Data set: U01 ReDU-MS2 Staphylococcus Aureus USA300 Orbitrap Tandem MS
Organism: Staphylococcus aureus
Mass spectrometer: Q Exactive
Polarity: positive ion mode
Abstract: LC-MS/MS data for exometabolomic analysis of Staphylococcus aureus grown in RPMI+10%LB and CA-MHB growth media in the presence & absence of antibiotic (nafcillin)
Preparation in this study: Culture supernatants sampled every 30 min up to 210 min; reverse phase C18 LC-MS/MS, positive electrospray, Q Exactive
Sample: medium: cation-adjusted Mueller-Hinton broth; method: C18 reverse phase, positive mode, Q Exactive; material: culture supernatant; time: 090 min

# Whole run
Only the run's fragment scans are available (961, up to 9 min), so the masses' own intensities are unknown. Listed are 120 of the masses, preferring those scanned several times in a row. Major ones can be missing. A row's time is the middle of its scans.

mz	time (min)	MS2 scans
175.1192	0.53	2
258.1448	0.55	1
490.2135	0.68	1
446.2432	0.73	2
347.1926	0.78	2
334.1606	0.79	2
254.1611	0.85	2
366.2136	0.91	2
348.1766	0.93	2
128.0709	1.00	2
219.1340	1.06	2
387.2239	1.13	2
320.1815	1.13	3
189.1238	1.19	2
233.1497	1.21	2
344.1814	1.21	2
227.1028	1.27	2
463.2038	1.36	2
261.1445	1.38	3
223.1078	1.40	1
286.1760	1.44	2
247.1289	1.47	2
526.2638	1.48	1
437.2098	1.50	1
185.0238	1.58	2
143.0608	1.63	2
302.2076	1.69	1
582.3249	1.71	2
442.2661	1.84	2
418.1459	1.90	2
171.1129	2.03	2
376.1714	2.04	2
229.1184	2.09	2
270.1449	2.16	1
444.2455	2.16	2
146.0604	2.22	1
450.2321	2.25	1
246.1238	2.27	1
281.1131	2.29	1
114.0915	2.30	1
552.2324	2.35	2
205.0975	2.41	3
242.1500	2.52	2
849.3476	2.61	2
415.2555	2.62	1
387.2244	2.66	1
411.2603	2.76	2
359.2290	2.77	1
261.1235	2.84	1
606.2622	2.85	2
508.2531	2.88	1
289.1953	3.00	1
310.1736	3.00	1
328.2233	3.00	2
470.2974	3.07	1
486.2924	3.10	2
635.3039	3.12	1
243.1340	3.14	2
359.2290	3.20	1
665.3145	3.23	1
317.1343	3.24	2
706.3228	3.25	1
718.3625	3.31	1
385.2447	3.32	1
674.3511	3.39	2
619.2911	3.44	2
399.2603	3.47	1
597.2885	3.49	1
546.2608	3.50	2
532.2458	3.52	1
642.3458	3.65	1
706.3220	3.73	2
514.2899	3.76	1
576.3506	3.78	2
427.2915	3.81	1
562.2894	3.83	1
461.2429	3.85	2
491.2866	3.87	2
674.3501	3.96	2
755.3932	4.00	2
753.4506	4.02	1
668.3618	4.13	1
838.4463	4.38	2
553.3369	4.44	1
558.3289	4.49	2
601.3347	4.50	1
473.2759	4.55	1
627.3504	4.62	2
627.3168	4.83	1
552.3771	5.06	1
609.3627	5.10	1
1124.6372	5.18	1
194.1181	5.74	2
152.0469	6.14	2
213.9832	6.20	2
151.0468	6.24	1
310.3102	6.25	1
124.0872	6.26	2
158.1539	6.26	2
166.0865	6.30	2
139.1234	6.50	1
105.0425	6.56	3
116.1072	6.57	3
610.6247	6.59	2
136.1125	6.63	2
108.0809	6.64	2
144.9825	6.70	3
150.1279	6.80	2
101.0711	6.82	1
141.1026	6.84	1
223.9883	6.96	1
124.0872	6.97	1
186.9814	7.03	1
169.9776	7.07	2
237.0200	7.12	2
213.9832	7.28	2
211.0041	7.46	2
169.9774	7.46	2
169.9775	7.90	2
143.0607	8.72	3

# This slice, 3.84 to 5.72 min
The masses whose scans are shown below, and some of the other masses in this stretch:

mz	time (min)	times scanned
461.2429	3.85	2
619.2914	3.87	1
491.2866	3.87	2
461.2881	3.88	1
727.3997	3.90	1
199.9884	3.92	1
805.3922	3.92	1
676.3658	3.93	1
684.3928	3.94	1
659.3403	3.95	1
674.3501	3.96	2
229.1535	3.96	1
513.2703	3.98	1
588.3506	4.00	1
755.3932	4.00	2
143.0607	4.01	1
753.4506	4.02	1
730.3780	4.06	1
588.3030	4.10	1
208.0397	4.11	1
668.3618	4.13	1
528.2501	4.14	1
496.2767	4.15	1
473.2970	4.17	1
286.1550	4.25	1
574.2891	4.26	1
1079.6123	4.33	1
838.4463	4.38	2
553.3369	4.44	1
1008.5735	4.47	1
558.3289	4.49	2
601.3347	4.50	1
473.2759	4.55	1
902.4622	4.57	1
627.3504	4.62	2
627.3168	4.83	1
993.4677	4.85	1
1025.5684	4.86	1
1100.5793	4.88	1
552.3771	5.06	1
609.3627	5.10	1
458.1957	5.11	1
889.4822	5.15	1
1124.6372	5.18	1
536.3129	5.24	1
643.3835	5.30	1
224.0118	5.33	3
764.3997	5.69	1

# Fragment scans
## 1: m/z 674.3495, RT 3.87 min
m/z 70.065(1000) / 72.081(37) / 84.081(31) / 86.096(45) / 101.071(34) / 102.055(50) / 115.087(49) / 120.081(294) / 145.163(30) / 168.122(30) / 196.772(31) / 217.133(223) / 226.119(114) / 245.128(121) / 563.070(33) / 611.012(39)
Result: Tentatively CC(C)C(NC(=O)C(CO)NC(=O)C(CCC(N)=O)NC(=O)C1CCCN1C(=O)C1CCCN1C(=O)C(N)Cc1ccccc1)C(=O)O or a related isomer (C32H47N7O9, [M+H]+). Confidence 0.68. Likely class: Polypeptides.
Peak assignments: m/z 70.065 C4H8N+; m/z 86.096 C5H12N+; m/z 102.055 C4H8NO2+; m/z 115.087 C5H11N2O+; m/z 120.081 C8H10N+; m/z 217.133 C13H17N2O+; m/z 226.119 C10H16N3O3+; m/z 245.128 C14H17N2O2+

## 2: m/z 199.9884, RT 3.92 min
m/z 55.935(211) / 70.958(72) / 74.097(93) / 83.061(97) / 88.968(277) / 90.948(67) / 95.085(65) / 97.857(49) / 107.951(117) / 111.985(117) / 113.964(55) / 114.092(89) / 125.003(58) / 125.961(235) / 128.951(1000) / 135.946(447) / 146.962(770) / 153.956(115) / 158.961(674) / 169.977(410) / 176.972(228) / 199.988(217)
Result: Likely inorganic or metal-containing ion. Confidence 0.80.

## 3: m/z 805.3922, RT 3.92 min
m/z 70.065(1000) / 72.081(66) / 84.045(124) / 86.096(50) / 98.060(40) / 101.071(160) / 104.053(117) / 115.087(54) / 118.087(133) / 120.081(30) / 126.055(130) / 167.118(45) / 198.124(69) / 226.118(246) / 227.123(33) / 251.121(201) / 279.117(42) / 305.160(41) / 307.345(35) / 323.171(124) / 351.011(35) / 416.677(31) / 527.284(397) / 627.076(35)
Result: C37H57N8O10S+; most likely C37H56N8O10S as [M+H]+. No structure assigned. Confidence 0.93. Likely class: Polypeptides.
Peak assignments: m/z 70.065 C4H8N+; m/z 72.081 C4H10N+; m/z 84.045 C4H6NO+; m/z 86.096 C5H12N+; m/z 101.071 C4H9N2O+; m/z 104.053 C4H10NS+; m/z 115.087 C5H11N2O+; m/z 118.087 C5H12NO2+; m/z 126.055 C6H8NO2+; m/z 167.118 C9H15N2O+; m/z 198.124 C9H16N3O2+; m/z 226.118 C10H16N3O3+
Possible structures for C37H56N8O10S [M+H]+ (probability): CSCCC(N)C(=O)NC(Cc1ccccc1)C(=O)N1CCCC1C(=O)N1CCCC1C(=O)NC(CCC(N)=O)C(=O)NC(CO)C(=O)NC(C(=O)O)C(C)C (in silico), p=0.19; something else, p=0.81

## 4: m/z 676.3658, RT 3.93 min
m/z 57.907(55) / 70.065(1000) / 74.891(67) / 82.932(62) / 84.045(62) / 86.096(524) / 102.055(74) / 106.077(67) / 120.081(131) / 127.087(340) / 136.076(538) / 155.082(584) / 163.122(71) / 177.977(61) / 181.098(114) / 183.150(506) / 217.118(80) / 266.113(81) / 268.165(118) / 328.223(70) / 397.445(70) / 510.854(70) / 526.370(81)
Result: Best ion formula, uncertain: C32H50N7O9+. Confidence 0.51.
Peak assignments: m/z 70.065 C4H8N+; m/z 84.045 C4H6NO+; m/z 86.096 C5H12N+; m/z 102.055 C4H8NO2+; m/z 120.081 C8H10N+; m/z 127.087 C6H11N2O+; m/z 136.076 C8H10NO+; m/z 155.082 C7H11N2O2+; m/z 181.098 C9H13N2O2+; m/z 183.150 C10H19N2O+; m/z 266.113 C12H16N3O4+; m/z 268.165 C13H22N3O3+; m/z 328.223 C16H30N3O4+

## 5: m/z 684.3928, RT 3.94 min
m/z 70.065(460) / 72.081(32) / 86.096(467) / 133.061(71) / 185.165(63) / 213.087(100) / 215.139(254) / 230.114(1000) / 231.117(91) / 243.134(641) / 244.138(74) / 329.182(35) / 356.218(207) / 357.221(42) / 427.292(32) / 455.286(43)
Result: C31H54N7O10+; most likely C31H53N7O10 as [M+H]+. No structure assigned. Confidence 0.98. Likely class: Carboxylic acids and derivatives.
Peak assignments: m/z 70.065 C4H8N+; m/z 86.096 C5H12N+; m/z 133.061 C4H9N2O3+; m/z 185.165 C10H21N2O+; m/z 213.087 C9H13N2O4+; m/z 215.139 C10H19N2O3+; m/z 230.114 C9H16N3O4+; m/z 243.134 C11H19N2O4+; m/z 356.218 C17H30N3O5+

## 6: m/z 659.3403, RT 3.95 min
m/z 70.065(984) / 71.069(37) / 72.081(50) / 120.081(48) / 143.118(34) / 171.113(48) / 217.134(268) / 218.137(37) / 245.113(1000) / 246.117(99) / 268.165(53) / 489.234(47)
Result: [M+H]+ of C32H46N6O9; probably CC(NC(=O)C(N)C(C)C)C(=O)N1CCCC1C(=O)NC(Cc1ccccc1)C(=O)N1CCCC1C(=O)NC(CCC(=O)O)C(=O)O or a near isomer. Confidence 0.74. Likely class: Carboxylic acids and derivatives.
Peak assignments: m/z 70.065 C4H8N+; m/z 72.081 C4H10N+; m/z 120.081 C8H10N+; m/z 171.113 C8H15N2O2+; m/z 217.134 C13H17N2O+; m/z 245.113 C10H17N2O5+; m/z 268.165 C13H22N3O3+; m/z 489.234 C24H33N4O7+

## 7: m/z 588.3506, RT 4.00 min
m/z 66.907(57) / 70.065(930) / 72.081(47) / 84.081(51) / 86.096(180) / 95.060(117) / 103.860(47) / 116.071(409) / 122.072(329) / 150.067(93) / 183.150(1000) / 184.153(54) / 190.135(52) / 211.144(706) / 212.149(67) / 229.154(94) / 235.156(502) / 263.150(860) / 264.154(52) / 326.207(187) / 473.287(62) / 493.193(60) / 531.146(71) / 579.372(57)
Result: Best ion formula, uncertain: C29H46N7O6+. A better scan would help confirm this. Confidence 0.71.
Peak assignments: m/z 70.065 C4H8N+; m/z 72.081 C4H10N+; m/z 84.081 C5H10N+; m/z 86.096 C5H12N+; m/z 95.060 C5H7N2+; m/z 116.071 C5H10NO2+; m/z 122.072 C6H8N3+; m/z 150.067 C7H8N3O+; m/z 183.150 C10H19N2O+; m/z 190.135 C11H16N3+; m/z 211.144 C11H19N2O2+; m/z 235.156 C12H19N4O+; m/z 326.207 C16H28N3O4+; m/z 473.287 C24H37N6O4+

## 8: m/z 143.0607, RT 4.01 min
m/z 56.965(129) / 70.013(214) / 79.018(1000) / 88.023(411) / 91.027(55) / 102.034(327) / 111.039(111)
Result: Small ions: 102.034 C7H4N+. Formula: undetermined. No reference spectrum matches.

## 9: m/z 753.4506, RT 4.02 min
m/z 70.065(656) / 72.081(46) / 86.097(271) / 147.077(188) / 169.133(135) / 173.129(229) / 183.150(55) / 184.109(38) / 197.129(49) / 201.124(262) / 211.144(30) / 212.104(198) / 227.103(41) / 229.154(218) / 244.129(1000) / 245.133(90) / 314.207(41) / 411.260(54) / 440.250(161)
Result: C35H61N8O10+; most likely C35H60N8O10 as [M+H]+. No structure assigned. Confidence 0.90. Likely class: Polypeptides.
Peak assignments: m/z 70.065 C4H8N+; m/z 72.081 C4H10N+; m/z 86.097 C5H12N+; m/z 147.077 C5H11N2O3+; m/z 169.133 C9H17N2O+; m/z 173.129 C8H17N2O2+; m/z 183.150 C10H19N2O+; m/z 197.129 C10H17N2O2+; m/z 201.124 C9H17N2O3+; m/z 212.104 C9H14N3O3+; m/z 227.103 C10H15N2O4+; m/z 229.154 C11H21N2O3+; m/z 244.129 C10H18N3O4+

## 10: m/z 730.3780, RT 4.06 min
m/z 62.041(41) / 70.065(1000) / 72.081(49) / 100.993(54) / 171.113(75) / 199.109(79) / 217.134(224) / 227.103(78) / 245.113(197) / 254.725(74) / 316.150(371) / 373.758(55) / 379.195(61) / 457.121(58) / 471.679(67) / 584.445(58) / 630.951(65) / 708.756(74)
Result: C35H52N7O10+; most likely C35H51N7O10 as [M+H]+. No structure assigned. Confidence 0.86. Likely class: Carboxylic acids and derivatives.
Peak assignments: m/z 70.065 C4H8N+; m/z 72.081 C4H10N+; m/z 171.113 C8H15N2O2+; m/z 217.134 C13H17N2O+; m/z 227.103 C10H15N2O4+; m/z 245.113 C10H17N2O5+; m/z 316.150 C13H22N3O6+; m/z 379.195 C13H27N6O7+
Possible structures for C35H51N7O10 [M+H]+ (probability): CC(C)CC(NC(=O)CN)C(=O)NC(C)C(=O)N1CCCC1C(=O)NC(Cc1ccccc1)C(=O)N1CCCC1C(=O)NC(CCC(=O)O)C(=O)O (in silico), p=0.15; something else, p=0.85

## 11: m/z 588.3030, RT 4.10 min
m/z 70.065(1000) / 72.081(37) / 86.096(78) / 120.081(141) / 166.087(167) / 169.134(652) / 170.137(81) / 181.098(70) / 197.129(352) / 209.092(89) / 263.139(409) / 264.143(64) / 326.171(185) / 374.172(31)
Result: Tentatively CC(C)C(NC(=O)C1CCCN1)C(=O)NC(CCC(=O)O)C(=O)N1CCCC1C(=O)NC(Cc1ccccc1)C(=O)O or a related isomer (C29H41N5O8, [M+H]+). Confidence 0.52.
Peak assignments: m/z 70.065 C4H8N+; m/z 86.096 C5H12N+; m/z 120.081 C8H10N+; m/z 166.087 C9H12NO2+; m/z 169.134 C9H17N2O+; m/z 181.098 C9H13N2O2+; m/z 197.129 C10H17N2O2+; m/z 209.092 C10H13N2O3+; m/z 263.139 C14H19N2O3+; m/z 326.171 C15H24N3O5+
Possible structures for C29H41N5O8 [M+H]+ (probability): CC(C)C(NC(=O)C1CCCN1)C(=O)NC(CCC(=O)O)C(=O)N1CCCC1C(=O)NC(Cc1ccccc1)C(=O)O, p=0.39; CC(C)C(N)C(=O)N1CCCC1C(=O)NC(CCC(=O)O)C(=O)N1CCCC1C(=O)NC(Cc1ccccc1)C(=O)O (in silico), p=0.06; something else, p=0.55

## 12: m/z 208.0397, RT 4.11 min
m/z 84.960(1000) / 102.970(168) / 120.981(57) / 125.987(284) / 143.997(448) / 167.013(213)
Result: Likely calcium adduct ion: CaC7H10N3O2+. Confidence 0.60.

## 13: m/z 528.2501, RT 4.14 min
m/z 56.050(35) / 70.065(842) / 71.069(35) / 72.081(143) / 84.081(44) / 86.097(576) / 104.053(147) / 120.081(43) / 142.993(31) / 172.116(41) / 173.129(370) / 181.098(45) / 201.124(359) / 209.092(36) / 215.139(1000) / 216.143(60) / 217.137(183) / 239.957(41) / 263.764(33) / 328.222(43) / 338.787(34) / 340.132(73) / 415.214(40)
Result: Small ions: 173.129 C8H17N2O2+, 86.097 C5H12N+, 72.081 C4H10N+, 70.065 C4H8N+. Formula: undetermined. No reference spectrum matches.

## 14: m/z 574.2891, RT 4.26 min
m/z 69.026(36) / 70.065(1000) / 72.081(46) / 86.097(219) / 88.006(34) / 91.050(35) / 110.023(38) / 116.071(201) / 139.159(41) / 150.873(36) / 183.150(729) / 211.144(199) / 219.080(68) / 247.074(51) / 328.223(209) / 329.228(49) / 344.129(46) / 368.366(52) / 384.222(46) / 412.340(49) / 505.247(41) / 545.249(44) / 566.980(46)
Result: C25H44N5O8S+; most likely C25H43N5O8S as [M+H]+. No structure assigned. A better scan would help confirm this. Confidence 0.85.
Peak assignments: m/z 70.065 C4H8N+; m/z 72.081 C4H10N+; m/z 86.097 C5H12N+; m/z 116.071 C5H10NO2+; m/z 183.150 C10H19N2O+; m/z 211.144 C11H19N2O2+; m/z 328.223 C16H30N3O4+; m/z 344.129 C14H22N3O5S+; m/z 384.222 C20H34NO4S+

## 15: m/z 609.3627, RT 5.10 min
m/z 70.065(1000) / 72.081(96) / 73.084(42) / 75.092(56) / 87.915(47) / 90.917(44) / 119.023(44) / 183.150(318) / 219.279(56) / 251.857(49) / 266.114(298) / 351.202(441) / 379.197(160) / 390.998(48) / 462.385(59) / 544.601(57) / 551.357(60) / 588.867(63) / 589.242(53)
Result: C29H49N6O8+; most likely C29H48N6O8 as [M+H]+. No structure assigned. Confidence 0.71.
Peak assignments: m/z 70.065 C4H8N+; m/z 72.081 C4H10N+; m/z 75.092 C3H11N2+; m/z 183.150 C10H19N2O+; m/z 266.114 C12H16N3O4+; m/z 379.197 C18H27N4O5+; m/z 551.357 C27H47N6O6+

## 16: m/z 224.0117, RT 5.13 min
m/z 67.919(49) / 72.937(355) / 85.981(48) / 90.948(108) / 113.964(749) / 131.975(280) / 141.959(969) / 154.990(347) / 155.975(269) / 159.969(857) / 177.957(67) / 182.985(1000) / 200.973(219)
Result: Likely inorganic or metal-containing ion. Confidence 0.80.

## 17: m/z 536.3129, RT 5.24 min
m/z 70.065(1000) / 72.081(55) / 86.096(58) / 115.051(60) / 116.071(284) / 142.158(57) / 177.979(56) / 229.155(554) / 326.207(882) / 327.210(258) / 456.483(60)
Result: Small ions: 116.071 C5H10NO2+, 115.051 C4H7N2O2+, 86.096 C5H12N+, 72.081 C4H10N+, 70.065 C4H8N+. Formula: undetermined. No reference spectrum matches.

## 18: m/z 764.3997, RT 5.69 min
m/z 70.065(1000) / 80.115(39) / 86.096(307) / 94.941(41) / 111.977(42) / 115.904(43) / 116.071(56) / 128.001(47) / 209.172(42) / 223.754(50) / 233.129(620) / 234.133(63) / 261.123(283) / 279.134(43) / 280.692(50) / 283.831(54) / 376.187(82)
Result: Best ion formula, uncertain: C39H54N7O9+. Confidence 0.74.
Peak assignments: m/z 70.065 C4H8N+; m/z 86.096 C5H12N+; m/z 116.071 C5H10NO2+; m/z 209.172 C6H21N6O2+; m/z 233.129 C13H17N2O2+; m/z 261.123 C14H17N2O3+; m/z 279.134 C14H19N2O4+; m/z 376.187 C19H26N3O5+

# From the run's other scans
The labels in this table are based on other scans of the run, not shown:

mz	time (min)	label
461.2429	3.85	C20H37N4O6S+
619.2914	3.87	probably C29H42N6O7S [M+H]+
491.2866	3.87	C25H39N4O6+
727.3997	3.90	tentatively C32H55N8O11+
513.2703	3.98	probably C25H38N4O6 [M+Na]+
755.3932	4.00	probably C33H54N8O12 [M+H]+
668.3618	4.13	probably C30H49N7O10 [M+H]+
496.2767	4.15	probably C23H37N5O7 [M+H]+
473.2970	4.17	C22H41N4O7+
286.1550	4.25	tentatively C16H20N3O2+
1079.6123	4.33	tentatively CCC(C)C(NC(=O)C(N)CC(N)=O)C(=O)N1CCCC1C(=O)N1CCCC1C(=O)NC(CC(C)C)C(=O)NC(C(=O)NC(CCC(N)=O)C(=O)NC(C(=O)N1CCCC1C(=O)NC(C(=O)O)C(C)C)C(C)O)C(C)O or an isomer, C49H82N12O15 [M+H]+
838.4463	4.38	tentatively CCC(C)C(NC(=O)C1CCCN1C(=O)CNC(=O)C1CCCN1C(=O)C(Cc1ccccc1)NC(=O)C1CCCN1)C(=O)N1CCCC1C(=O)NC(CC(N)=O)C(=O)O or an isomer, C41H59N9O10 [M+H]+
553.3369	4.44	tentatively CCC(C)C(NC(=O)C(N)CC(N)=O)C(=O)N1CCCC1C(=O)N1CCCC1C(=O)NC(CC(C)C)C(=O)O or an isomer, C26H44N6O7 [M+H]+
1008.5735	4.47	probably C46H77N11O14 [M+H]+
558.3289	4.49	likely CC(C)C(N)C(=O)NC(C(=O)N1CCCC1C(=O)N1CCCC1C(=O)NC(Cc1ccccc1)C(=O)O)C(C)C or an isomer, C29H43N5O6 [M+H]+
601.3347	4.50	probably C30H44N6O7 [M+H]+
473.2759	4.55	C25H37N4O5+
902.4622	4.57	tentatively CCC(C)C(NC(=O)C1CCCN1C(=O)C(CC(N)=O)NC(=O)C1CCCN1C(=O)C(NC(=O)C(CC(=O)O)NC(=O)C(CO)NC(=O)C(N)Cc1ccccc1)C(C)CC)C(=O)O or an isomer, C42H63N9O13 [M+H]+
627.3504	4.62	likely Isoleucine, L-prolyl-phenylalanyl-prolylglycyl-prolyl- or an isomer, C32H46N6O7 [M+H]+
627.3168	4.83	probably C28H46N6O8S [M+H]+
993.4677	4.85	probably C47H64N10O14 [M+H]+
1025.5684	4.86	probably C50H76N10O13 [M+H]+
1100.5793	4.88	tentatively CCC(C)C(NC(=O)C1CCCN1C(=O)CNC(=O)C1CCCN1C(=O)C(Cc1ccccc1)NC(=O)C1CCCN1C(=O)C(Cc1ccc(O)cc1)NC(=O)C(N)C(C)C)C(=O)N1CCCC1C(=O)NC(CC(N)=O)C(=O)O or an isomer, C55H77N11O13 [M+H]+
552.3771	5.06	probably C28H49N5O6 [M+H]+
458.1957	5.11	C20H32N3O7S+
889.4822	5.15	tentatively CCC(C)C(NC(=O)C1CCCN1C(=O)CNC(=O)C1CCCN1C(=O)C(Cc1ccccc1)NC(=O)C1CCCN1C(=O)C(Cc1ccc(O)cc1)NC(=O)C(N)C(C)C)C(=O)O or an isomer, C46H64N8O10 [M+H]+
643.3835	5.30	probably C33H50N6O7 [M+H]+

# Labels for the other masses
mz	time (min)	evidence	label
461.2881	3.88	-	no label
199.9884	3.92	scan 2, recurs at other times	probably an inorganic or metal-containing ion (perhaps background, or a peak's tail)
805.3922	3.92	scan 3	probably C37H56N8O10S [M+H]+
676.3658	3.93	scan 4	tentatively C32H50N7O9+
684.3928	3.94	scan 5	probably C31H53N7O10 [M+H]+
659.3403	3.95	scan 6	likely CC(NC(=O)C(N)C(C)C)C(=O)N1CCCC1C(=O)NC(Cc1ccccc1)C(=O)N1CCCC1C(=O)NC(CCC(=O)O)C(=O)O or an isomer, C32H46N6O9 [M+H]+
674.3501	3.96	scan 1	tentatively CC(C)C(NC(=O)C(CO)NC(=O)C(CCC(N)=O)NC(=O)C1CCCN1C(=O)C1CCCN1C(=O)C(N)Cc1ccccc1)C(=O)O or an isomer, C32H47N7O9 [M+H]+
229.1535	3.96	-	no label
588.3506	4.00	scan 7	tentatively C29H46N7O6+
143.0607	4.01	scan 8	no label
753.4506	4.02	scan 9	probably C35H60N8O10 [M+H]+
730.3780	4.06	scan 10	probably C35H51N7O10 [M+H]+
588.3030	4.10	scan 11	tentatively CC(C)C(NC(=O)C1CCCN1)C(=O)NC(CCC(=O)O)C(=O)N1CCCC1C(=O)NC(Cc1ccccc1)C(=O)O or an isomer, C29H41N5O8 [M+H]+
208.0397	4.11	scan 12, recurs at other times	probably a calcium adduct ion (perhaps background, or a peak's tail)
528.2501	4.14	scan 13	no label
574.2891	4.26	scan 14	probably C25H43N5O8S [M+H]+
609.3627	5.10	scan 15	probably C29H48N6O8 [M+H]+
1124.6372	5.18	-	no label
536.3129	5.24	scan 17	no label
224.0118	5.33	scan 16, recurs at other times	probably an inorganic or metal-containing ion (perhaps background, or a peak's tail)
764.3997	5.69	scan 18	tentatively C39H54N7O9+